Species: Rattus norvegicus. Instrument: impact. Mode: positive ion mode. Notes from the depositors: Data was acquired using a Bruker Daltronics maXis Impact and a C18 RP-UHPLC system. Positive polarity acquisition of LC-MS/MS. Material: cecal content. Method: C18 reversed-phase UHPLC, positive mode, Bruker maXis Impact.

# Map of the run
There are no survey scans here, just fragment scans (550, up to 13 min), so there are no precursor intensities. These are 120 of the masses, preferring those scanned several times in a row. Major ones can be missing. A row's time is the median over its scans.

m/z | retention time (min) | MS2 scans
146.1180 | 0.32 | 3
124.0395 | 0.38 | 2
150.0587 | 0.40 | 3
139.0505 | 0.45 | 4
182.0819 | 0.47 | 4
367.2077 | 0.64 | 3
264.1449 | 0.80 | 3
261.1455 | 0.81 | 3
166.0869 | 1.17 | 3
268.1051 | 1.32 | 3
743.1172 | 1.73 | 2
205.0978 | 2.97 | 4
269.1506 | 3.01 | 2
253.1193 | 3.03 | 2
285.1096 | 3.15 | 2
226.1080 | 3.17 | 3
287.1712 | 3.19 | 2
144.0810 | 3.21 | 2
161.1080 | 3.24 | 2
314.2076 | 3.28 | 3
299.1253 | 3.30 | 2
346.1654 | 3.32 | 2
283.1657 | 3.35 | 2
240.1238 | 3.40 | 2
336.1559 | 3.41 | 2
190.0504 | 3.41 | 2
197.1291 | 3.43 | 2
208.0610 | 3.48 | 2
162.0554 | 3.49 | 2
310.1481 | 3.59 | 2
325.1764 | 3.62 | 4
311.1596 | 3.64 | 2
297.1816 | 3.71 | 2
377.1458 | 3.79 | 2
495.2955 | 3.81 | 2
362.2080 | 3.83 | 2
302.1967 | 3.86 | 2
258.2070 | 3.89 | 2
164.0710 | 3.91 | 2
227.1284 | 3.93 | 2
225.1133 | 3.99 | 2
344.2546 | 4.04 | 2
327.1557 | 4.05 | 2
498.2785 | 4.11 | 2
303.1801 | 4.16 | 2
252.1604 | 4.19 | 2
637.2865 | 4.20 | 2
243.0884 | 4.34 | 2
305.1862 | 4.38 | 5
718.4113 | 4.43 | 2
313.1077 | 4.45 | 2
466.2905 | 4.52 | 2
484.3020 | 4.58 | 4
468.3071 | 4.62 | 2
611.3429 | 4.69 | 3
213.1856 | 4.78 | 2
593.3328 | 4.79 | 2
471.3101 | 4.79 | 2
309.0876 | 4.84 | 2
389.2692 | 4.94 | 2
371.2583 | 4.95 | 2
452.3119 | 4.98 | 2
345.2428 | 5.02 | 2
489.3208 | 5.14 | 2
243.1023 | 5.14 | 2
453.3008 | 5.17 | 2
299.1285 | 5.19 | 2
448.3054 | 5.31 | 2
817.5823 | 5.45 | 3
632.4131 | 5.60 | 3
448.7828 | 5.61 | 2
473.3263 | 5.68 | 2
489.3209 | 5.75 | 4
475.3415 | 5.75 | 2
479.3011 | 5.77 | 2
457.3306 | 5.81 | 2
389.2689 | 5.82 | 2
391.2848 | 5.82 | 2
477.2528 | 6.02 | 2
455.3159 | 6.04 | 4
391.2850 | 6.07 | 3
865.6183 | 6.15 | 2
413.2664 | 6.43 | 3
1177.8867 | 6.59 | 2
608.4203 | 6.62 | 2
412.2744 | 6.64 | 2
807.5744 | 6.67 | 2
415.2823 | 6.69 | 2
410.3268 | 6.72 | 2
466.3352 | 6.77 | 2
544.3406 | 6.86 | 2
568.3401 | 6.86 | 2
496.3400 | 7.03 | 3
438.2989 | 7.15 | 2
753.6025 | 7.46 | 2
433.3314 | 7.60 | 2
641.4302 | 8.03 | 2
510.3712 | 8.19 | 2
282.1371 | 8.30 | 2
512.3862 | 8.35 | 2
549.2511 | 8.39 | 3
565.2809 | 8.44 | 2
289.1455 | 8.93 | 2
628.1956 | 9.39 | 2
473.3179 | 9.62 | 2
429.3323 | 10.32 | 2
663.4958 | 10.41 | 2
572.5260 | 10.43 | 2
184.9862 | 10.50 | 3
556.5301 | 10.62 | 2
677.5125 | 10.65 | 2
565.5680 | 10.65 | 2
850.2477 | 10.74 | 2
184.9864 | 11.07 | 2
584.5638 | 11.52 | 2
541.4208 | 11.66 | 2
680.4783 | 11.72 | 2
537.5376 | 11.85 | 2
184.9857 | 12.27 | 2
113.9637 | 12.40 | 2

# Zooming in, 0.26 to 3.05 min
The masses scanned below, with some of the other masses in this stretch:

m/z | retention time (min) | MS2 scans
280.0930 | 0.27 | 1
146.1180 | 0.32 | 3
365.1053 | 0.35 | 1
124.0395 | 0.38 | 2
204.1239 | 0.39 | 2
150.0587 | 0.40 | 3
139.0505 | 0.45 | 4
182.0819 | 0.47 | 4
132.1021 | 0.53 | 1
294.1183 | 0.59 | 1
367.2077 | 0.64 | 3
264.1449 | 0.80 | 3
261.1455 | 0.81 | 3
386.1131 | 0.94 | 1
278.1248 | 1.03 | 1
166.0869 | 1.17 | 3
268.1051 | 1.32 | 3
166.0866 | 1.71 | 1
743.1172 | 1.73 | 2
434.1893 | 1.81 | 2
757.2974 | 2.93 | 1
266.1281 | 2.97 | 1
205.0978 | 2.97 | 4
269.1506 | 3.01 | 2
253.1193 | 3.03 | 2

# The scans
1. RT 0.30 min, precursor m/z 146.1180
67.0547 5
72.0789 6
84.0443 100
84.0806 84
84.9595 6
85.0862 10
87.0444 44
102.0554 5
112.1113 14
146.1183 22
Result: Composition C7H16NO2+; not identified further. Estimated probability 0.99.
Annotated peaks: 67.0547 = C5H7+; 84.0443 = C4H6NO+; 84.0806 = C5H10N+ (loss of C2H6O2); 87.0444 = C4H7O2+ (loss of C3H9N); 102.0554 = C4H8NO2+ (loss of C3H8); 146.1183 = C7H16NO2+ precursor

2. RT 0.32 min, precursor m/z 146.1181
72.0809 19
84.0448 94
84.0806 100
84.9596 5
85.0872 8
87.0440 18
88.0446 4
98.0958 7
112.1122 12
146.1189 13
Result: Composition C7H16NO2+; not identified further. Estimated probability 0.99.
Annotated peaks: 72.0809 = C4H10N+ (loss of C3H6O2); 84.0448 = C4H6NO+; 84.0806 = C5H10N+ (loss of C2H6O2); 87.0440 = C4H7O2+ (loss of C3H9N); 98.0958 = C6H12N+ (loss of CH4O2); 146.1189 = C7H16NO2+ precursor

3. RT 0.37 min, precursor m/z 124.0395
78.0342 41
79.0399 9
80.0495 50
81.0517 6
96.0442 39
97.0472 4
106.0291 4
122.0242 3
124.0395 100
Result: Level 2: nicotinic acid | C6H5NO2 | [M+H]+ | C(=O)(O)c1cccnc1 Ambiguous: Isonicotinic acid (O=C(O)c1ccncc1) fits too.
Annotated peaks: 78.0342 = C5H4N+ (loss of CH2O2); 80.0495 = C5H6N+ (loss of CO2); 96.0442 = C5H6NO+ (loss of CO); 106.0291 = C6H4NO+ (loss of H2O); 124.0395 = C6H6NO2+ precursor

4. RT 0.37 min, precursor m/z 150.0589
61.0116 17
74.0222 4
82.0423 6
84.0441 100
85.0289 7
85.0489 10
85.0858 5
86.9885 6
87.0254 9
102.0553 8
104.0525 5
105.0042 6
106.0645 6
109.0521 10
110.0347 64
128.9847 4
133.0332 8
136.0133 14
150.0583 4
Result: Composition C5H12NO2S+; not identified further. Estimated probability 1.00.
Annotated peaks: 61.0116 = C2H5S+ (loss of C3H7NO2); 84.0441 = C4H6NO+; 85.0289 = C4H5O2+; 87.0254 = C4H7S+ (loss of CH5NO2); 102.0553 = C4H8NO2+ (loss of CH4S); 104.0525 = C4H10NS+ (loss of CH2O2); 150.0583 = C5H12NO2S+ precursor

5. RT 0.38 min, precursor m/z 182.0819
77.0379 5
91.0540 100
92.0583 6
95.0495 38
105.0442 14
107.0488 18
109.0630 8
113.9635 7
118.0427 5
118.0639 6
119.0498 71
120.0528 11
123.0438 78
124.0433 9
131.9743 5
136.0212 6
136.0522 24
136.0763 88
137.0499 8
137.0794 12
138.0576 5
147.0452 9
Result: C9H11NO3, [M+H]+: Tyrosine or an isomer (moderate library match). NC(Cc1ccc(O)cc1)C(=O)O.
Annotated peaks: 77.0379 = C6H5+; 91.0540 = C7H7+ (loss of C2H5NO3); 95.0495 = C6H7O+ (loss of C3H5NO2); 107.0488 = C7H7O+ (loss of C2H5NO2); 119.0498 = C8H7O+ (loss of CH5NO2); 123.0438 = C7H7O2+ (loss of C2H5NO); 136.0763 = C8H10NO+ (loss of CH2O2); 147.0452 = C9H7O2+ (loss of H2O + NH3)

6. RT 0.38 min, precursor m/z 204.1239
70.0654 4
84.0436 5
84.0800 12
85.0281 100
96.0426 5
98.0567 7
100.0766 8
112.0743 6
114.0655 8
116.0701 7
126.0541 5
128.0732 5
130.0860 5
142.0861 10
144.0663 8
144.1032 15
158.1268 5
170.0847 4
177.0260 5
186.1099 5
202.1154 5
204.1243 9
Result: C9H18NO4, seen as [M]+; assigned to Acetylcarnitine, CC(=O)OC(CC(=O)O)C[N+](C)(C)C. A better scan would help confirm this. Estimated probability 0.90.
Chance of each structure for C9H18NO4 [M]+: Acetylcarnitine, CC(=O)OC(CC(=O)O)C[N+](C)(C)C 90%; none of these 10%
Annotated peaks: 70.0654 = C4H8N+; 84.0436 = C4H6NO+; 84.0800 = C5H10N+; 85.0281 = C4H5O2+ acylcarnitine marker; 100.0766 = C5H10NO+; 116.0701 = C5H10NO2+ (loss of C4H8O2); 126.0541 = C6H8NO2+; 130.0860 = C6H12NO2+ (loss of C3H6O2); 142.0861 = C7H12NO2+ (loss of C2H6O2); 144.0663 = C6H10NO3+ (loss of C3H8O); 204.1243 = C9H18NO4+ precursor

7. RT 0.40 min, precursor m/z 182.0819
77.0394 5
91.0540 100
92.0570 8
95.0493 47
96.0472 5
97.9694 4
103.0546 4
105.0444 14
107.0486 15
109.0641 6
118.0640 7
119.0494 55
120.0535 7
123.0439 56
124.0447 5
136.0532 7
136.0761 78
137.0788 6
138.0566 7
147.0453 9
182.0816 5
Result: [M+H]+, C9H11NO3, NC(Cc1ccc(O)cc1)C(=O)O, Tyrosine [level 2].
Annotated peaks: 77.0394 = C6H5+ phenyl; 91.0540 = C7H7+ benzyl/tropylium; 95.0493 = C6H7O+ (piece *c1ccc(O)cc1); 103.0546 = C8H7+ (loss of CH5NO3); 107.0486 = C7H7O+ hydroxybenzyl; 109.0641 = C7H9O+ (piece *Cc1ccc(O)cc1); 119.0494 = C8H7O+ (loss of CH5NO2); 123.0439 = C7H7O2+ (loss of C2H5NO); 136.0761 = C8H10NO+ tyrosine immonium; 182.0816 = C9H12NO3+ precursor

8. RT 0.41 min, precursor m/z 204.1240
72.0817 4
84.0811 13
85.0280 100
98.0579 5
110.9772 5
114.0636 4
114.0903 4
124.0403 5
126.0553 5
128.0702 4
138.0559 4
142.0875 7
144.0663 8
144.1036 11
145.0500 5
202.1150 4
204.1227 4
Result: C9H18NO4, seen as [M]+; assigned to Acetylcarnitine, CC(=O)OC(CC(=O)O)C[N+](C)(C)C. Estimated probability 0.92.
Chance of each structure for C9H18NO4 [M]+: Acetylcarnitine, CC(=O)OC(CC(=O)O)C[N+](C)(C)C 92%; none of these 8%
Annotated peaks: 72.0817 = C4H10N+; 84.0811 = C5H10N+; 85.0280 = C4H5O2+ acylcarnitine marker; 124.0403 = C6H6NO2+; 126.0553 = C6H8NO2+; 128.0702 = C6H10NO2+ (loss of C3H8O2); 138.0559 = C7H8NO2+; 144.0663 = C6H10NO3+ (loss of C3H8O); 145.0500 = C6H9O4+ (piece *CC(CC(=O)O)OC(C)=O); 204.1227 = C9H18NO4+ precursor

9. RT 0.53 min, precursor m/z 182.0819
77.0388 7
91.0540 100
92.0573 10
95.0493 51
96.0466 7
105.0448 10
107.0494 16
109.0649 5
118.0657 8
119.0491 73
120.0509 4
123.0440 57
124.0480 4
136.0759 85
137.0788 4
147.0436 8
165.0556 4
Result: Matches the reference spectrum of Tyrosine. Formula C9H11NO3, ion [M+H]+, structure NC(Cc1ccc(O)cc1)C(=O)O.
Annotated peaks: 77.0388 = C6H5+ phenyl; 91.0540 = C7H7+ benzyl/tropylium; 95.0493 = C6H7O+ (piece *c1ccc(O)cc1); 107.0494 = C7H7O+ hydroxybenzyl; 109.0649 = C7H9O+ (piece *Cc1ccc(O)cc1); 118.0657 = C8H8N+ (loss of CH2O2 + H2O); 119.0491 = C8H7O+ (loss of CH5NO2); 123.0440 = C7H7O2+ (loss of C2H5NO); 136.0759 = C8H10NO+ tyrosine immonium; 147.0436 = C9H7O2+ (loss of H2O + NH3); 165.0556 = C9H9O3+ (loss of NH3)

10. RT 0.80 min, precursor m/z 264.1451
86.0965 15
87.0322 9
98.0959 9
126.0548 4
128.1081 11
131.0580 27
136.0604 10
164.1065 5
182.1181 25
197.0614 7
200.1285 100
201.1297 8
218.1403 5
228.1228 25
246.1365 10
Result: Likely formula C11H21NO6 ([M+H]+, ion C11H22NO6+). Estimated probability 0.97.
Chance of each structure for C11H21NO6 [M+H]+: CC(C)CC(NCC(=O)C(O)C(O)CO)C(=O)O 19%; CC(C)CC(NCC1(O)OCC(O)C1O)C(=O)O (in silico) 16%; none of these 65%
Annotated peaks: 86.0965 = C5H12N+; 98.0959 = C6H12N+; 126.0548 = C6H8NO2+; 136.0604 = C4H10NO4+; 164.1065 = C10H14NO+; 182.1181 = C10H16NO2+; 200.1285 = C10H18NO3+ (loss of CH2O2 + H2O); 228.1228 = C11H18NO4+ (loss of 2 H2O)

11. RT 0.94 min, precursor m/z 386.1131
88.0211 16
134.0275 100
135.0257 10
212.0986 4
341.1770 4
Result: Likely NC(CCSCC1OC(n2cnc3c(O)ncnc32)C(O)C1O)C(=O)O (C14H19N5O6S, [M+H]+). Estimated probability 0.76.
Chance of each structure for C14H19N5O6S [M+H]+: NC(CCSCC1OC(n2cnc3c(O)ncnc32)C(O)C1O)C(=O)O 76%; none of these 24%
Annotated peaks: 88.0211 = C3H6NS+; 134.0275 = C4H8NO2S+ (piece *SCCC(N)C(=O)O); 135.0257 = C8H7S+

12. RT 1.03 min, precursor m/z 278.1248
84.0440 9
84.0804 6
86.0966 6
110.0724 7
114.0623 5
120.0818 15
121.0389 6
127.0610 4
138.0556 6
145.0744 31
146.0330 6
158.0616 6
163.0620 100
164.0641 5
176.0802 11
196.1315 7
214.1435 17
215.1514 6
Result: Likely Queuine, Nc1nc2[nH]cc(CNC3C=CC(O)C3O)c2c(=O)[nH]1 (C12H15N5O3, [M+H]+). Estimated probability 0.78.
Chance of each structure for C12H15N5O3 [M+H]+: Queuine, Nc1nc2[nH]cc(CNC3C=CC(O)C3O)c2c(=O)[nH]1 78%; none of these 22%
Annotated peaks: 84.0440 = C4H6NO+; 84.0804 = C5H10N+; 86.0966 = C5H12N+; 120.0818 = C8H10N+; 121.0389 = C6H5N2O+; 127.0610 = C4H7N4O+; 138.0556 = C7H8NO2+; 163.0620 = C7H7N4O+ (piece *Cc1c[nH]c2nc(N)[nH]c(=O)c12)

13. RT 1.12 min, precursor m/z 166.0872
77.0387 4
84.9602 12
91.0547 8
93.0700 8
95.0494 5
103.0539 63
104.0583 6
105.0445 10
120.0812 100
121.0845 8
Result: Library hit: Phenylalanine; C9H11NO2; [M+H]+; NC(Cc1ccccc1)C(=O)O.
Annotated peaks: 91.0547 = C7H7+ benzyl/tropylium; 93.0700 = C7H9+ (piece *Cc1ccccc1); 95.0494 = C6H7O+ (loss of C3H5NO); 103.0539 = C8H7+ (loss of CH5NO2); 120.0812 = C8H10N+ phenylalanine immonium

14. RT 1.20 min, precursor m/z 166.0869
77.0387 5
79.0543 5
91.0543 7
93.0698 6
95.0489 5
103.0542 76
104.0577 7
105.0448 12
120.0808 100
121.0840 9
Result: [M+H]+, C9H11NO2, NC(Cc1ccccc1)C(=O)O, Phenylalanine [level 2].
Annotated peaks: 79.0543 = C6H7+ (piece *c1ccccc1); 91.0543 = C7H7+ benzyl/tropylium; 93.0698 = C7H9+ (piece *Cc1ccccc1); 95.0489 = C6H7O+ (loss of C3H5NO); 103.0542 = C8H7+ (loss of CH5NO2); 120.0808 = C8H10N+ phenylalanine immonium

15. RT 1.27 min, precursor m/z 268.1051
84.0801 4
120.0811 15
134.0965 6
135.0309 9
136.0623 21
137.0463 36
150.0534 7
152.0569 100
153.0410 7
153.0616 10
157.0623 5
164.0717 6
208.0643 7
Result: Likely formula C10H13N5O4 ([M+H]+, ion C10H14N5O4+). Estimated probability 0.96.
Annotated peaks: 84.0801 = C5H10N+; 120.0811 = C8H10N+; 135.0309 = C5H3N4O+; 136.0623 = C5H6N5+; 137.0463 = C5H5N4O+; 152.0569 = C5H6N5O+; 153.0410 = C5H5N4O2+

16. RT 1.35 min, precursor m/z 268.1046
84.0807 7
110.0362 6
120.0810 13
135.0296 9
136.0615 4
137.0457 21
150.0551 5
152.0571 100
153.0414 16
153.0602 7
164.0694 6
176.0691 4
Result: Likely formula C10H13N5O4 ([M+H]+, ion C10H14N5O4+). Estimated probability 0.96.
Annotated peaks: 84.0807 = C5H10N+; 120.0810 = C8H10N+; 135.0296 = C5H3N4O+; 136.0615 = C5H6N5+; 137.0457 = C5H5N4O+; 150.0551 = C8H8NO2+; 152.0571 = C5H6N5O+; 153.0414 = C5H5N4O2+

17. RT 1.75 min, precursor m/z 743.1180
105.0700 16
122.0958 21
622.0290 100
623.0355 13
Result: By mass alone: 122.0958 C8H12N+, 105.0700 C8H9+.

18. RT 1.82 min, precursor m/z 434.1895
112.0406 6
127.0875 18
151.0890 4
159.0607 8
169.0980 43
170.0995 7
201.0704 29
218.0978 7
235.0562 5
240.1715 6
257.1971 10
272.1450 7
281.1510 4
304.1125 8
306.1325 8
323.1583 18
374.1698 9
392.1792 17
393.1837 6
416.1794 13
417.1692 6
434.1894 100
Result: Likely formula C17H31N5O4S2 ([M+H]+, ion C17H32N5O4S2+). Estimated probability 0.84. Likely class: Carboxylic acids and derivatives.
Annotated peaks: 127.0875 = C6H11N2O+; 169.0980 = C8H13N2O2+; 235.0562 = C8H15N2O2S2+; 240.1715 = C12H22N3O2+; 257.1971 = C12H25N4O2+; 281.1510 = C14H21N2O4+; 323.1583 = C12H27N4O2S2+; 392.1792 = C15H30N5O3S2+ (loss of C2H2O); 416.1794 = C17H30N5O3S2+ (loss of H2O); 434.1894 = C17H32N5O4S2+ precursor

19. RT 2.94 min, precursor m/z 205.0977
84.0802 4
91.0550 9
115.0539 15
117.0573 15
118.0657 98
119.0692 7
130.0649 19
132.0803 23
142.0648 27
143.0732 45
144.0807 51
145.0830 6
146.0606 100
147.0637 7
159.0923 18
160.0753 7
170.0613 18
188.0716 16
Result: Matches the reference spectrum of Tryptophan. Formula C11H12N2O2, ion [M+H]+, structure NC(Cc1c[nH]c2ccccc12)C(=O)O.
Annotated peaks: 91.0550 = C7H7+; 115.0539 = C9H7+ (loss of C2H6N2O2); 117.0573 = C8H7N+•; 118.0657 = C8H8N+ (piece *c1c[nH]c2ccccc12); 130.0649 = C9H8N+ indolylmethyl (quinolinium); 132.0803 = C9H10N+ (piece *Cc1c[nH]c2ccccc12); 142.0648 = C10H8N+ (loss of CH5NO2); 143.0732 = C10H9N+•; 144.0807 = C10H10N+ (loss of CH3NO2); 146.0606 = C9H8NO+ (loss of C2H5NO); 159.0923 = C10H11N2+ tryptophan immonium; 188.0716 = C11H10NO2+ (loss of NH3)

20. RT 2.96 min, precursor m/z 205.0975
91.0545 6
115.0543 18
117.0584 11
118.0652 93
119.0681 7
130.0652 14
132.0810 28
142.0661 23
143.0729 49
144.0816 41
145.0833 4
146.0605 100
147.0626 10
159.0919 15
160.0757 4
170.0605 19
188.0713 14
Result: [M+H]+, C11H12N2O2, NC(Cc1c[nH]c2ccccc12)C(=O)O, Tryptophan [level 2].
Annotated peaks: 91.0545 = C7H7+; 115.0543 = C9H7+ (loss of C2H6N2O2); 118.0652 = C8H8N+ (piece *c1c[nH]c2ccccc12); 130.0652 = C9H8N+ indolylmethyl (quinolinium); 132.0810 = C9H10N+ (piece *Cc1c[nH]c2ccccc12); 142.0661 = C10H8N+ (loss of CH5NO2); 143.0729 = C10H9N+•; 144.0816 = C10H10N+ (loss of CH3NO2); 146.0605 = C9H8NO+ (loss of C2H5NO); 159.0919 = C10H11N2+ tryptophan immonium; 170.0605 = C11H8NO+ (loss of H2O + NH3); 188.0713 = C11H10NO2+ (loss of NH3)

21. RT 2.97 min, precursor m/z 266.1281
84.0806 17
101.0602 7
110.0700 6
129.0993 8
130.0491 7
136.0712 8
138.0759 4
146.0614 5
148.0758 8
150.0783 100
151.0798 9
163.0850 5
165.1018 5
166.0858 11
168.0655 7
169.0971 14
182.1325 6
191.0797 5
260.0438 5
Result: Ranked ion formulas (unconfirmed): C16H16N3O+ 0.12. By mass alone: 101.0602 C5H9O2+, 84.0806 C5H10N+.

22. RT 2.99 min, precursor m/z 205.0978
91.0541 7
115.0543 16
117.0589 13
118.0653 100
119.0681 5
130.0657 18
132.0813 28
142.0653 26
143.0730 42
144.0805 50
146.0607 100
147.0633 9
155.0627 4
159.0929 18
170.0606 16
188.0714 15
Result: [M+H]+ of Tryptophan (C11H12N2O2); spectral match. C(N)(Cc1c[nH]c2ccccc12)C(=O)O.
Annotated peaks: 91.0541 = C7H7+; 115.0543 = C9H7+ (loss of C2H6N2O2); 118.0653 = C8H8N+ (piece *c1c[nH]c2ccccc12); 130.0657 = C9H8N+ indolylmethyl (quinolinium); 132.0813 = C9H10N+ (piece *Cc1c[nH]c2ccccc12); 142.0653 = C10H8N+ (loss of CH5NO2); 143.0730 = C10H9N+•; 144.0805 = C10H10N+ (loss of CH3NO2); 146.0607 = C9H8NO+ (loss of C2H5NO); 170.0606 = C11H8NO+ (loss of H2O + NH3); 188.0714 = C11H10NO2+ (loss of NH3)

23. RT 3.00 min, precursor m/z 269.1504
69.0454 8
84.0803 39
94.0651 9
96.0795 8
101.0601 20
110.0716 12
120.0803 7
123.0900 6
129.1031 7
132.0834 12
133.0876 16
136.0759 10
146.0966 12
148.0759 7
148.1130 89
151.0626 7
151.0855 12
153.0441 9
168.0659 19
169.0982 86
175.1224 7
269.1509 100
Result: Tentative composition C13H21N2O4+. A better scan would help confirm this. Estimated probability 0.65.
Annotated peaks: 69.0454 = C3H5N2+; 84.0803 = C5H10N+; 94.0651 = C6H8N+; 101.0601 = C5H9O2+; 120.0803 = C8H10N+; 129.1031 = C6H13N2O+; 136.0759 = C8H10NO+; 146.0966 = C10H12N+; 148.0759 = C9H10NO+; 148.1130 = C10H14N+; 168.0659 = C8H10NO3+; 169.0982 = C8H13N2O2+; 175.1224 = C11H15N2+ (loss of C2H6O4); 269.1509 = C13H21N2O4+ precursor

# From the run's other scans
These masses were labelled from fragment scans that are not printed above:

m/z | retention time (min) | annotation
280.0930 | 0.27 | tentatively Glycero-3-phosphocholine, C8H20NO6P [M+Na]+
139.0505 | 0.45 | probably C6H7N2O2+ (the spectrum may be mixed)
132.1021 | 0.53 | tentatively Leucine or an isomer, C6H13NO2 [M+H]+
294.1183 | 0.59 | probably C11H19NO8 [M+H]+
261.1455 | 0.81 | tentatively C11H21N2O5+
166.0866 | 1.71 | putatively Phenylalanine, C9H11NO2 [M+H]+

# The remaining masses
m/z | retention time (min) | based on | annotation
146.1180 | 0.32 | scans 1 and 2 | C7H16NO2+
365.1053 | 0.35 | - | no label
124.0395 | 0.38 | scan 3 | putatively nicotinic acid or an isomer, C6H5NO2 [M+H]+
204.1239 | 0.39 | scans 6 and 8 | likely Acetylcarnitine, C9H18NO4 [M]+
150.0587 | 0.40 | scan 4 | C5H12NO2S+
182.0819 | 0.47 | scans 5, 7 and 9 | putatively Tyrosine, C9H11NO3 [M+H]+
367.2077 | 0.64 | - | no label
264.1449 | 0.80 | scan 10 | probably C11H21NO6 [M+H]+
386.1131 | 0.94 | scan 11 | likely NC(CCSCC1OC(n2cnc3c(O)ncnc32)C(O)C1O)C(=O)O, C14H19N5O6S [M+H]+
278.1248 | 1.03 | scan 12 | likely Queuine, C12H15N5O3 [M+H]+
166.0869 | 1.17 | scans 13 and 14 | putatively Phenylalanine, C9H11NO2 [M+H]+
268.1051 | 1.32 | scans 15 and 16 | probably C10H13N5O4 [M+H]+
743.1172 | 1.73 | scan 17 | no label
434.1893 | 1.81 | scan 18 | probably C17H31N5O4S2 [M+H]+
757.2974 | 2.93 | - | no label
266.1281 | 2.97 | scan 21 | no label
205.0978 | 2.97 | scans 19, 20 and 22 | putatively Tryptophan, C11H12N2O2 [M+H]+
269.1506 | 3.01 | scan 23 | tentatively C13H21N2O4+
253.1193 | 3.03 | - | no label